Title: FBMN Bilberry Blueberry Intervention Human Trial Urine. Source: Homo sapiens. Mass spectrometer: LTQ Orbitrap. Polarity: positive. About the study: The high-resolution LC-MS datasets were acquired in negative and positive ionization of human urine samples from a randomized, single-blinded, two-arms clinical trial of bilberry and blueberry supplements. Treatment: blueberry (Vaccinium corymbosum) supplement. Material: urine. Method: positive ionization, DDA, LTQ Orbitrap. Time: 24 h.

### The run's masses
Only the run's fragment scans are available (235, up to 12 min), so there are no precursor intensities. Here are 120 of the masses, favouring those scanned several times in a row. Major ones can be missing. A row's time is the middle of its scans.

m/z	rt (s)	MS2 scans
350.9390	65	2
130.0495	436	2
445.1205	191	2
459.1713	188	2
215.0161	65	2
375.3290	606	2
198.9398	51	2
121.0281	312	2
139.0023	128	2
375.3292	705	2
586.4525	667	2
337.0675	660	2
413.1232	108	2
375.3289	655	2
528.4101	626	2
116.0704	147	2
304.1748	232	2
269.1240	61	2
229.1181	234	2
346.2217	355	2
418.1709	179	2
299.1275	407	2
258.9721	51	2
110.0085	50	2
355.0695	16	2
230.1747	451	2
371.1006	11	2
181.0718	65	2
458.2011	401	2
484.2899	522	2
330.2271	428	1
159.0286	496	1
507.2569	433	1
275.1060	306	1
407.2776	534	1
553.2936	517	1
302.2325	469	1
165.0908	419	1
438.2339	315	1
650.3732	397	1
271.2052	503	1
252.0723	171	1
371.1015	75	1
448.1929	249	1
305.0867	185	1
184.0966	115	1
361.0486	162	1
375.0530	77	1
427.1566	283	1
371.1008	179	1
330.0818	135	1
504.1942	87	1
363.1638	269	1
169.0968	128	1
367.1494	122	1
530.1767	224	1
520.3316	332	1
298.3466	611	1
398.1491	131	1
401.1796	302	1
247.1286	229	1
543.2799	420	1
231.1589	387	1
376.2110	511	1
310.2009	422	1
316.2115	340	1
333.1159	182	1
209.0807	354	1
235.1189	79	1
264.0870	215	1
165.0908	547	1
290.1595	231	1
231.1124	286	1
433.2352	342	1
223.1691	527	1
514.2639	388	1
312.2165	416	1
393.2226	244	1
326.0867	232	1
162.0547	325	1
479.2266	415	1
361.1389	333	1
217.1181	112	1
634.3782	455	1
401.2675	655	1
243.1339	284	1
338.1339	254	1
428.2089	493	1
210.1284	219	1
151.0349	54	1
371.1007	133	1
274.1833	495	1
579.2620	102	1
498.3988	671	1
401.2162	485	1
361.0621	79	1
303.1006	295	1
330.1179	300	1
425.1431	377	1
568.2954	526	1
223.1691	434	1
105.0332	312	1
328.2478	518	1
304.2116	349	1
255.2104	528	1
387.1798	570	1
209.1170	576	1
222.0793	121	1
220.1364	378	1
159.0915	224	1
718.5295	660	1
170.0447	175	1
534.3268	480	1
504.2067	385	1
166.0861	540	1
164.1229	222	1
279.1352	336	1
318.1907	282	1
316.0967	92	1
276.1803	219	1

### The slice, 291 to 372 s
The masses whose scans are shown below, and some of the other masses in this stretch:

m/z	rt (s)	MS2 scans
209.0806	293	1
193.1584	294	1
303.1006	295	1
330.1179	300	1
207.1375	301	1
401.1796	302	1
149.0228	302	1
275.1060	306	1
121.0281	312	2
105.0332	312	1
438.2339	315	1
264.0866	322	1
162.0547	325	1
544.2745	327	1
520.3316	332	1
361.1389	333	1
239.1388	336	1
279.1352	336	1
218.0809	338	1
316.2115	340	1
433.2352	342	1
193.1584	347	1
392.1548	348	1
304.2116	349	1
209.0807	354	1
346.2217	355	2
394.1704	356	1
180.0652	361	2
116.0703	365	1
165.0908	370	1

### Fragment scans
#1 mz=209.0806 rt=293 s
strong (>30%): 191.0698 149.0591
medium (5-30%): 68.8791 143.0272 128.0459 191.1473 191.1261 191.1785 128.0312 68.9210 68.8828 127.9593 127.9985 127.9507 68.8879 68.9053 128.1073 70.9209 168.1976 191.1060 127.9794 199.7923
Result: C11H13O4+; most likely C11H12O4 as [M+H]+. No structure assigned. Estimated probability 0.82.
Peak assignments: m/z 149.0591 C9H9O2+ | m/z 191.0698 C11H11O3+

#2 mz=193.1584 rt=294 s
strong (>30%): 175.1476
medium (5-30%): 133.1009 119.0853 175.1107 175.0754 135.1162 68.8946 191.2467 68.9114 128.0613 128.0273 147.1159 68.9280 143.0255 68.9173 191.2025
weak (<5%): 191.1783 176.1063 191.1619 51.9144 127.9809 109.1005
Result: C13H21O+; most likely C13H20O as [M+H]+. No structure assigned. Estimated probability 0.77.
Structure candidates for C13H20O [M+H]+, most likely first: Edulan II, CC1CC=C2C(C)(C)CC=CC2(C)O1, p=0.09 | Cycloionone, CC1=CC=C2C(C)(C)CCCC2(C)O1, p=0.09 | 2,5,5,8a-tetramethyl-3,8-dihydro-2H-chromene, CC1CC=C2C(C)(C)C=CCC2(C)O1, p=0.07 | not listed, p=0.75
Peak assignments: m/z 109.1005 C8H13+ | m/z 119.0853 C9H11+ | m/z 133.1009 C10H13+ | m/z 135.1162 C10H15+ | m/z 147.1159 C11H15+ | m/z 175.1476 C13H19+

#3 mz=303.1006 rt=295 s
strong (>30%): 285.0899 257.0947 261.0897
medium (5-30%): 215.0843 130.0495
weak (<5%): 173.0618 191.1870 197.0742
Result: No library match. Candidate ion formulas, none certain: C20H15O3+, score 0.54; C12H19N2O5S+, score 0.45. If C20H15O3+: assigned ions: 285.0899 C20H13O2+, 261.0897 C18H13O2+, 257.0947 C19H13O+, 215.0843 C17H11+. Neutral losses: H2O to 285.0899, C2H2O to 261.0897, CH2O2 to 257.0947.

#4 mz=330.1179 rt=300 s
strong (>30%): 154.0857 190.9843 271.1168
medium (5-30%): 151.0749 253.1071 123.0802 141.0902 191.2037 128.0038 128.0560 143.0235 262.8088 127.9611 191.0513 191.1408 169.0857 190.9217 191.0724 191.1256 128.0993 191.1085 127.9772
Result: Best ion formula, uncertain: C14H20NO8+. Estimated probability 0.79.
Peak assignments: m/z 123.0802 C8H11O+ | m/z 141.0902 C8H13O2+ | m/z 151.0749 C9H11O2+ | m/z 154.0857 C8H12NO2+ | m/z 169.0857 C9H13O3+ | m/z 253.1071 C13H17O5+ | m/z 271.1168 C13H19O6+

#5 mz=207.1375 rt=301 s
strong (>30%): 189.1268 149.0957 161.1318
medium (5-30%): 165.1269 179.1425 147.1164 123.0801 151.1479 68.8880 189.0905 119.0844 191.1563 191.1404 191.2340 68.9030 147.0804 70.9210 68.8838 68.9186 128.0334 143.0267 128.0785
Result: Ion formula C13H19O2+; adduct and structure open. Estimated probability 0.99.
Structure candidates for C13H18O2 [M+H]+, most likely first: 4-Oxo-b-ionone, CC(=O)C=CC1=C(C)C(=O)CCC1(C)C, p=0.13 | CC1=CCC2(O1)C(C)=CC(=O)CC2(C)C, p=0.07 | 3,5,5-trimethyl-4-[(E)-3-oxobut-1-enyl]cyclohex-2-en-1-one, CC(=O)C=CC1C(C)=CC(=O)CC1(C)C, p=0.07 | not listed, p=0.73
Peak assignments: m/z 119.0844 C9H11+ | m/z 123.0801 C8H11O+ | m/z 147.0804 C10H11O+ | m/z 147.1164 C11H15+ | m/z 149.0957 C10H13O+ | m/z 151.1479 C11H19+ | m/z 161.1318 C12H17+ | m/z 165.1269 C11H17O+ | m/z 179.1425 C12H19O+ | m/z 189.1268 C13H17O+

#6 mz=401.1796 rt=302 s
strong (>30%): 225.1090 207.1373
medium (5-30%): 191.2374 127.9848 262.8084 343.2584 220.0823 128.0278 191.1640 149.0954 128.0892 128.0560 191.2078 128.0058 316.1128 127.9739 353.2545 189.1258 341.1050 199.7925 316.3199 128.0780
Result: Best ion formula, uncertain: C19H29O9+. This scan alone may not settle the call. Some main peaks are unassigned, so the spectrum may be mixed.

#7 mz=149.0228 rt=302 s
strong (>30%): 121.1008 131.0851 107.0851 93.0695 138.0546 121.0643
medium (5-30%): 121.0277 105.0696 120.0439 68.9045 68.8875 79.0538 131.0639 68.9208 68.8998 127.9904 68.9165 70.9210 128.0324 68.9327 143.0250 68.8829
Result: Best ion formula, uncertain: C8H5O3+. This scan alone may not settle the call. Some main peaks are unassigned, so the spectrum may be mixed.

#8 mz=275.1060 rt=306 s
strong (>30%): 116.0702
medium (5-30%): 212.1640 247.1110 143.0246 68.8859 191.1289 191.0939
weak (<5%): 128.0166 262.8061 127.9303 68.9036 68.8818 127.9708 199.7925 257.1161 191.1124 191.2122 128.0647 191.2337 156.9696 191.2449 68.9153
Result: C11H19N2O4S+; most likely C11H18N2O4S as [M+H]+. No structure assigned. Estimated probability 0.85. Likely class: Carboxylic acids and derivatives. This scan alone may not settle the call.
Structure candidates for C11H18N2O4S [M+H]+, most likely first: CSCCC(NC=O)C(=O)N1CCCC1C(=O)O (in silico), p=0.14 | not listed, p=0.86
Peak assignments: m/z 116.0702 C5H10NO2+ | m/z 128.0166 C5H6NOS+ | m/z 247.1110 C10H19N2O3S+

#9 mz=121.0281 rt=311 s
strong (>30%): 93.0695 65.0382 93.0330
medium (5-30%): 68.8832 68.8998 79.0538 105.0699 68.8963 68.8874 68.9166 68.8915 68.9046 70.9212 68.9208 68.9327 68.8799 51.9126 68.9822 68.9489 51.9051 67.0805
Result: Ion formula C7H5O2+; adduct and structure open. Some main peaks are unassigned, so the spectrum may be mixed.

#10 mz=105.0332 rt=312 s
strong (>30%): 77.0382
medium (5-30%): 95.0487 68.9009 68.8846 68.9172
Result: Ion formula C7H5O+; adduct and structure open. Estimated probability 0.94.
Peak assignments: m/z 77.0382 C6H5+

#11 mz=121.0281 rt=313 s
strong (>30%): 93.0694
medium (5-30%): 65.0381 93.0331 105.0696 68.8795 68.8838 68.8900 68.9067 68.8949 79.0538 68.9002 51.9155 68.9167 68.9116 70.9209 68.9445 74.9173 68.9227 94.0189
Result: Ion formula C7H5O2+; adduct and structure open. Some main peaks are unassigned, so the spectrum may be mixed.

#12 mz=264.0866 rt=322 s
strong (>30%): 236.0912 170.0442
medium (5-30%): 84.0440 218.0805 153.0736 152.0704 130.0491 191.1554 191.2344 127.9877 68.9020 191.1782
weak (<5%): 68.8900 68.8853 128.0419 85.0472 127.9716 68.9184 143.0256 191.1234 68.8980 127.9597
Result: Ion formula C13H14NO5+; adduct and structure open. Estimated probability 0.90.
Peak assignments: m/z 84.0440 C4H6NO+ | m/z 130.0491 C5H8NO3+ | m/z 152.0704 C8H10NO2+ | m/z 170.0442 C7H8NO4+ | m/z 218.0805 C12H12NO3+ | m/z 236.0912 C12H14NO4+

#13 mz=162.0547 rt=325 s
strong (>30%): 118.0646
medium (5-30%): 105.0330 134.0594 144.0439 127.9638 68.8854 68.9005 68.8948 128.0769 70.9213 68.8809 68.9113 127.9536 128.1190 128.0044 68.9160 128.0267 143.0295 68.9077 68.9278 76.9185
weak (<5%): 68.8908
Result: C9H8NO2+; most likely C9H7NO2 as [M+H]+. No structure assigned. Estimated probability 0.99.
Structure candidates for C9H7NO2 [M+H]+, most likely first: Indole-3-carboxylic acid, O=C(O)c1c[nH]c2ccccc12, p=0.24 | not listed, p=0.76
Peak assignments: m/z 105.0330 C7H5O+ | m/z 118.0646 C8H8N+ | m/z 134.0594 C8H8NO+ | m/z 144.0439 C9H6NO+

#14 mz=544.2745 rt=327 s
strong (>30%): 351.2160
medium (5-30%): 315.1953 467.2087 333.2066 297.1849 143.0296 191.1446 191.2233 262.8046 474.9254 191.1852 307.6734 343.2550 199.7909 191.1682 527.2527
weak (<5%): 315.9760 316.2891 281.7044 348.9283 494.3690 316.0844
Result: C26H42NO11+; most likely C26H38O11 as [M+NH4]+. No structure assigned. Estimated probability 0.79.
Peak assignments: m/z 297.1849 C20H25O2+ | m/z 315.1953 C20H27O3+ | m/z 351.2160 C20H31O5+

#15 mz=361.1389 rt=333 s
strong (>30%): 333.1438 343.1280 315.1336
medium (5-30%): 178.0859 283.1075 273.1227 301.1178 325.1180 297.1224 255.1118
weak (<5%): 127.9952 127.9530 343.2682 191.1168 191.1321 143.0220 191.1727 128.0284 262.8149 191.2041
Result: C18H21N2O6+; most likely C18H20N2O6 as [M+H]+. No structure assigned. Estimated probability 0.91.
Peak assignments: m/z 178.0859 C10H12NO2+ | m/z 255.1118 C15H15N2O2+ | m/z 273.1227 C15H17N2O3+ | m/z 283.1075 C16H15N2O3+ | m/z 297.1224 C17H17N2O3+ | m/z 301.1178 C16H17N2O4+ | m/z 315.1336 C17H19N2O4+ | m/z 325.1180 C18H17N2O4+ | m/z 333.1438 C17H21N2O5+ | m/z 343.1280 C18H19N2O5+

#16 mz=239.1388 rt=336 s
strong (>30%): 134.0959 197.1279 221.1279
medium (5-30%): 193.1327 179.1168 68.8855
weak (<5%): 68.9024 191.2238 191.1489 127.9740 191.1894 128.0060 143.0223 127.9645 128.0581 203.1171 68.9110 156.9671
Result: C12H19N2O3+; most likely C12H18N2O3 as [M+H]+. No structure assigned. Estimated probability 0.89. Likely class: Carboxylic acids and derivatives.
Structure candidates for C12H18N2O3 [M+H]+, most likely first: CC(=O)NC(CCCCn1cccc1)C(=O)O (in silico), p=0.18 | not listed, p=0.82
Peak assignments: m/z 134.0959 C9H12N+ | m/z 179.1168 C10H15N2O+ | m/z 193.1327 C11H17N2O+ | m/z 197.1279 C10H17N2O2+ | m/z 221.1279 C12H17N2O2+

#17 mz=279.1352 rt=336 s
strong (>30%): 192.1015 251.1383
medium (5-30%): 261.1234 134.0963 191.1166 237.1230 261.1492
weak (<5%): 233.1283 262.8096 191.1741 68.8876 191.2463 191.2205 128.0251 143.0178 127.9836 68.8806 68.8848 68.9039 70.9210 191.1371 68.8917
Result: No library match. No formula scored well. Neutral losses: H2O to 261.1234.

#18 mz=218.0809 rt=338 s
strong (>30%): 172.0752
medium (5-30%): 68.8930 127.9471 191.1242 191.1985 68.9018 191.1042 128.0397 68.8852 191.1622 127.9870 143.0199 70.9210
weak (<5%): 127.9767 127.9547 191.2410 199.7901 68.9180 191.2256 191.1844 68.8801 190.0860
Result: C12H12NO3+; most likely C12H11NO3 as [M+H]+. No structure assigned. This scan alone may not settle the call. Estimated probability 0.87.
Peak assignments: m/z 172.0752 C11H10NO+

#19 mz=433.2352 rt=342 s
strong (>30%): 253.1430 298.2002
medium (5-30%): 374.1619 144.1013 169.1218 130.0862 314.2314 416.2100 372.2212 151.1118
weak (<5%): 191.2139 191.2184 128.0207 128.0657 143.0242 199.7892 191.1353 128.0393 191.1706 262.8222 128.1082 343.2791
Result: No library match. Candidate ion formulas, none certain: C20H37N2O6S+, score 0.26. Neutral losses: C3H9N to 374.1619.

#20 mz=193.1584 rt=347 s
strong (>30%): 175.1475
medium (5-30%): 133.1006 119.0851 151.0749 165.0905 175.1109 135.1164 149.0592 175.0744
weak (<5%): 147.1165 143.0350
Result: C13H21O+; most likely C13H20O as [M+H]+. No structure assigned. Estimated probability 0.77.
Structure candidates for C13H20O [M+H]+, most likely first: 2,5,5,8a-tetramethyl-3,8-dihydro-2H-chromene, CC1CC=C2C(C)(C)C=CCC2(C)O1, p=0.09 | Edulan II, CC1CC=C2C(C)(C)CC=CC2(C)O1, p=0.07 | 2,9,10-trimethyl-6-methylidene-1-oxaspiro[4.5]dec-7-ene, C=C1C=CC(C)C(C)C12CCC(C)O2, p=0.06 | not listed, p=0.78
Peak assignments: m/z 119.0851 C9H11+ | m/z 133.1006 C10H13+ | m/z 135.1164 C10H15+ | m/z 147.1165 C11H15+ | m/z 175.1475 C13H19+

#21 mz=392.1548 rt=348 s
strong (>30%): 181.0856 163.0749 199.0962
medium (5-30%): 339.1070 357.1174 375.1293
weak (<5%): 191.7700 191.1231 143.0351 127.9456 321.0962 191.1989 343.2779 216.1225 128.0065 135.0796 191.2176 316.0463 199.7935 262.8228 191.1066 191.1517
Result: C16H26NO10+; most likely C16H22O10 as [M+NH4]+. No structure assigned. Estimated probability 0.96.
Peak assignments: m/z 163.0749 C10H11O2+ | m/z 181.0856 C10H13O3+ | m/z 199.0962 C10H15O4+ | m/z 216.1225 C10H18NO4+ | m/z 321.0962 C16H17O7+ | m/z 339.1070 C16H19O8+ | m/z 357.1174 C16H21O9+

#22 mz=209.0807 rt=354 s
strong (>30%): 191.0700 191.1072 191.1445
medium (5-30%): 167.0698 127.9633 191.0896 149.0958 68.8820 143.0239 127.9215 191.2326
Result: C11H13O4+; most likely C11H12O4 as [M+H]+. No structure assigned. Some main peaks are unassigned, so the spectrum may be mixed.

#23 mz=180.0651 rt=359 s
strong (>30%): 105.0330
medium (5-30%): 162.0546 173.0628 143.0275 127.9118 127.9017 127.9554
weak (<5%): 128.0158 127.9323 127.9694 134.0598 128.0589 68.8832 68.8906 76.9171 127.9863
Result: [M+H]+ of C9H9NO3; best candidate, uncertain: Hippuric acid, O=C(O)CNC(=O)c1ccccc1. Estimated probability 0.70. Likely class: Benzene and substituted derivatives. This scan alone may not settle the call.
Structure candidates for C9H9NO3 [M+H]+, most likely first: Hippuric acid, O=C(O)CNC(=O)c1ccccc1, p=0.70 | not listed, p=0.30
Peak assignments: m/z 105.0330 C7H5O+ | m/z 162.0546 C9H8NO2+

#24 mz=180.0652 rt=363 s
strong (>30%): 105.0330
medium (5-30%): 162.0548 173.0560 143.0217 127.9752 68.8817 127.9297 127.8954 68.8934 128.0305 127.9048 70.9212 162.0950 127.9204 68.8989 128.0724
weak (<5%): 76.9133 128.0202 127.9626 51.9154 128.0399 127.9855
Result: C9H10NO3+; most likely C9H9NO3 as [M+H]+. No structure assigned. This scan alone may not settle the call. Estimated probability 0.91.
Structure candidates for C9H9NO3 [M+H]+, most likely first: Hippuric acid, O=C(O)CNC(=O)c1ccccc1, p=0.29 | not listed, p=0.71
Peak assignments: m/z 105.0330 C7H5O+ | m/z 162.0548 C9H8NO2+

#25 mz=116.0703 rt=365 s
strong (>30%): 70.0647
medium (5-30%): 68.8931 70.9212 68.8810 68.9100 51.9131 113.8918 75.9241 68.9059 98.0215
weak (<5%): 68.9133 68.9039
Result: Likely Proline, O=C(O)C1CCCN1 (C5H9NO2, [M+H]+). Estimated probability 0.72. Likely class: Carboxylic acids and derivatives. This scan alone may not settle the call.
Structure candidates for C5H9NO2 [M+H]+, most likely first: Proline, O=C(O)C1CCCN1, p=0.72 | not listed, p=0.28
Peak assignments: m/z 70.0647 C4H8N+ pyrrolinium (proline/pyrrolidine immonium)

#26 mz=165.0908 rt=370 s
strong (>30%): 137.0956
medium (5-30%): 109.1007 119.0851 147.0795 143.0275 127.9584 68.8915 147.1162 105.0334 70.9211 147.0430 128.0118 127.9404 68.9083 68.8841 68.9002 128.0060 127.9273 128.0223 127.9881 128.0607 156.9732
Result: C10H13O2+; most likely C10H12O2 as [M+H]+. No structure assigned. Estimated probability 0.77.
Peak assignments: m/z 105.0334 C7H5O+ | m/z 109.1007 C8H13+ | m/z 119.0851 C9H11+ | m/z 137.0956 C9H13O+ | m/z 147.0795 C10H11O+

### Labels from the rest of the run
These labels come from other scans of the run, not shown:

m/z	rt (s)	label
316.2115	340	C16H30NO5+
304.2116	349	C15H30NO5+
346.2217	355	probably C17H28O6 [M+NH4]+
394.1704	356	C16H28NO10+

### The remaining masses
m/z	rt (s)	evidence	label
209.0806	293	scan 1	probably C11H12O4 [M+H]+
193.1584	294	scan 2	probably C13H20O [M+H]+
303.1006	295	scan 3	unknown
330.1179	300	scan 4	tentatively C14H20NO8+
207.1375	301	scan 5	C13H19O2+
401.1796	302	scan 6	tentatively C19H29O9+ (the spectrum may be mixed)
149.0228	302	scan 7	tentatively C8H5O3+ (the spectrum may be mixed)
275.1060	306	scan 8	probably C11H18N2O4S [M+H]+
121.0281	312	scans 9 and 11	probably C7H5O2+ (the spectrum may be mixed)
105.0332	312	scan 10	C7H5O+
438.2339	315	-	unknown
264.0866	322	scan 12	C13H14NO5+
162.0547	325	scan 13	probably C9H7NO2 [M+H]+
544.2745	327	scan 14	probably C26H38O11 [M+NH4]+
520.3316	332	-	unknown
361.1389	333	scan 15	probably C18H20N2O6 [M+H]+
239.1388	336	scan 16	probably C12H18N2O3 [M+H]+
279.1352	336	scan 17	unknown
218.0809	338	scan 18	probably C12H11NO3 [M+H]+
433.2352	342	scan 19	unknown
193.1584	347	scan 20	probably C13H20O [M+H]+
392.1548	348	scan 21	probably C16H22O10 [M+NH4]+
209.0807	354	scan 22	probably C11H12O4 [M+H]+ (the spectrum may be mixed)
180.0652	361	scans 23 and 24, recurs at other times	tentatively Hippuric acid, C9H9NO3 [M+H]+ (perhaps background, or a peak's tail)
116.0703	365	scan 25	likely Proline, C5H9NO2 [M+H]+
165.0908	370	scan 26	probably C10H12O2 [M+H]+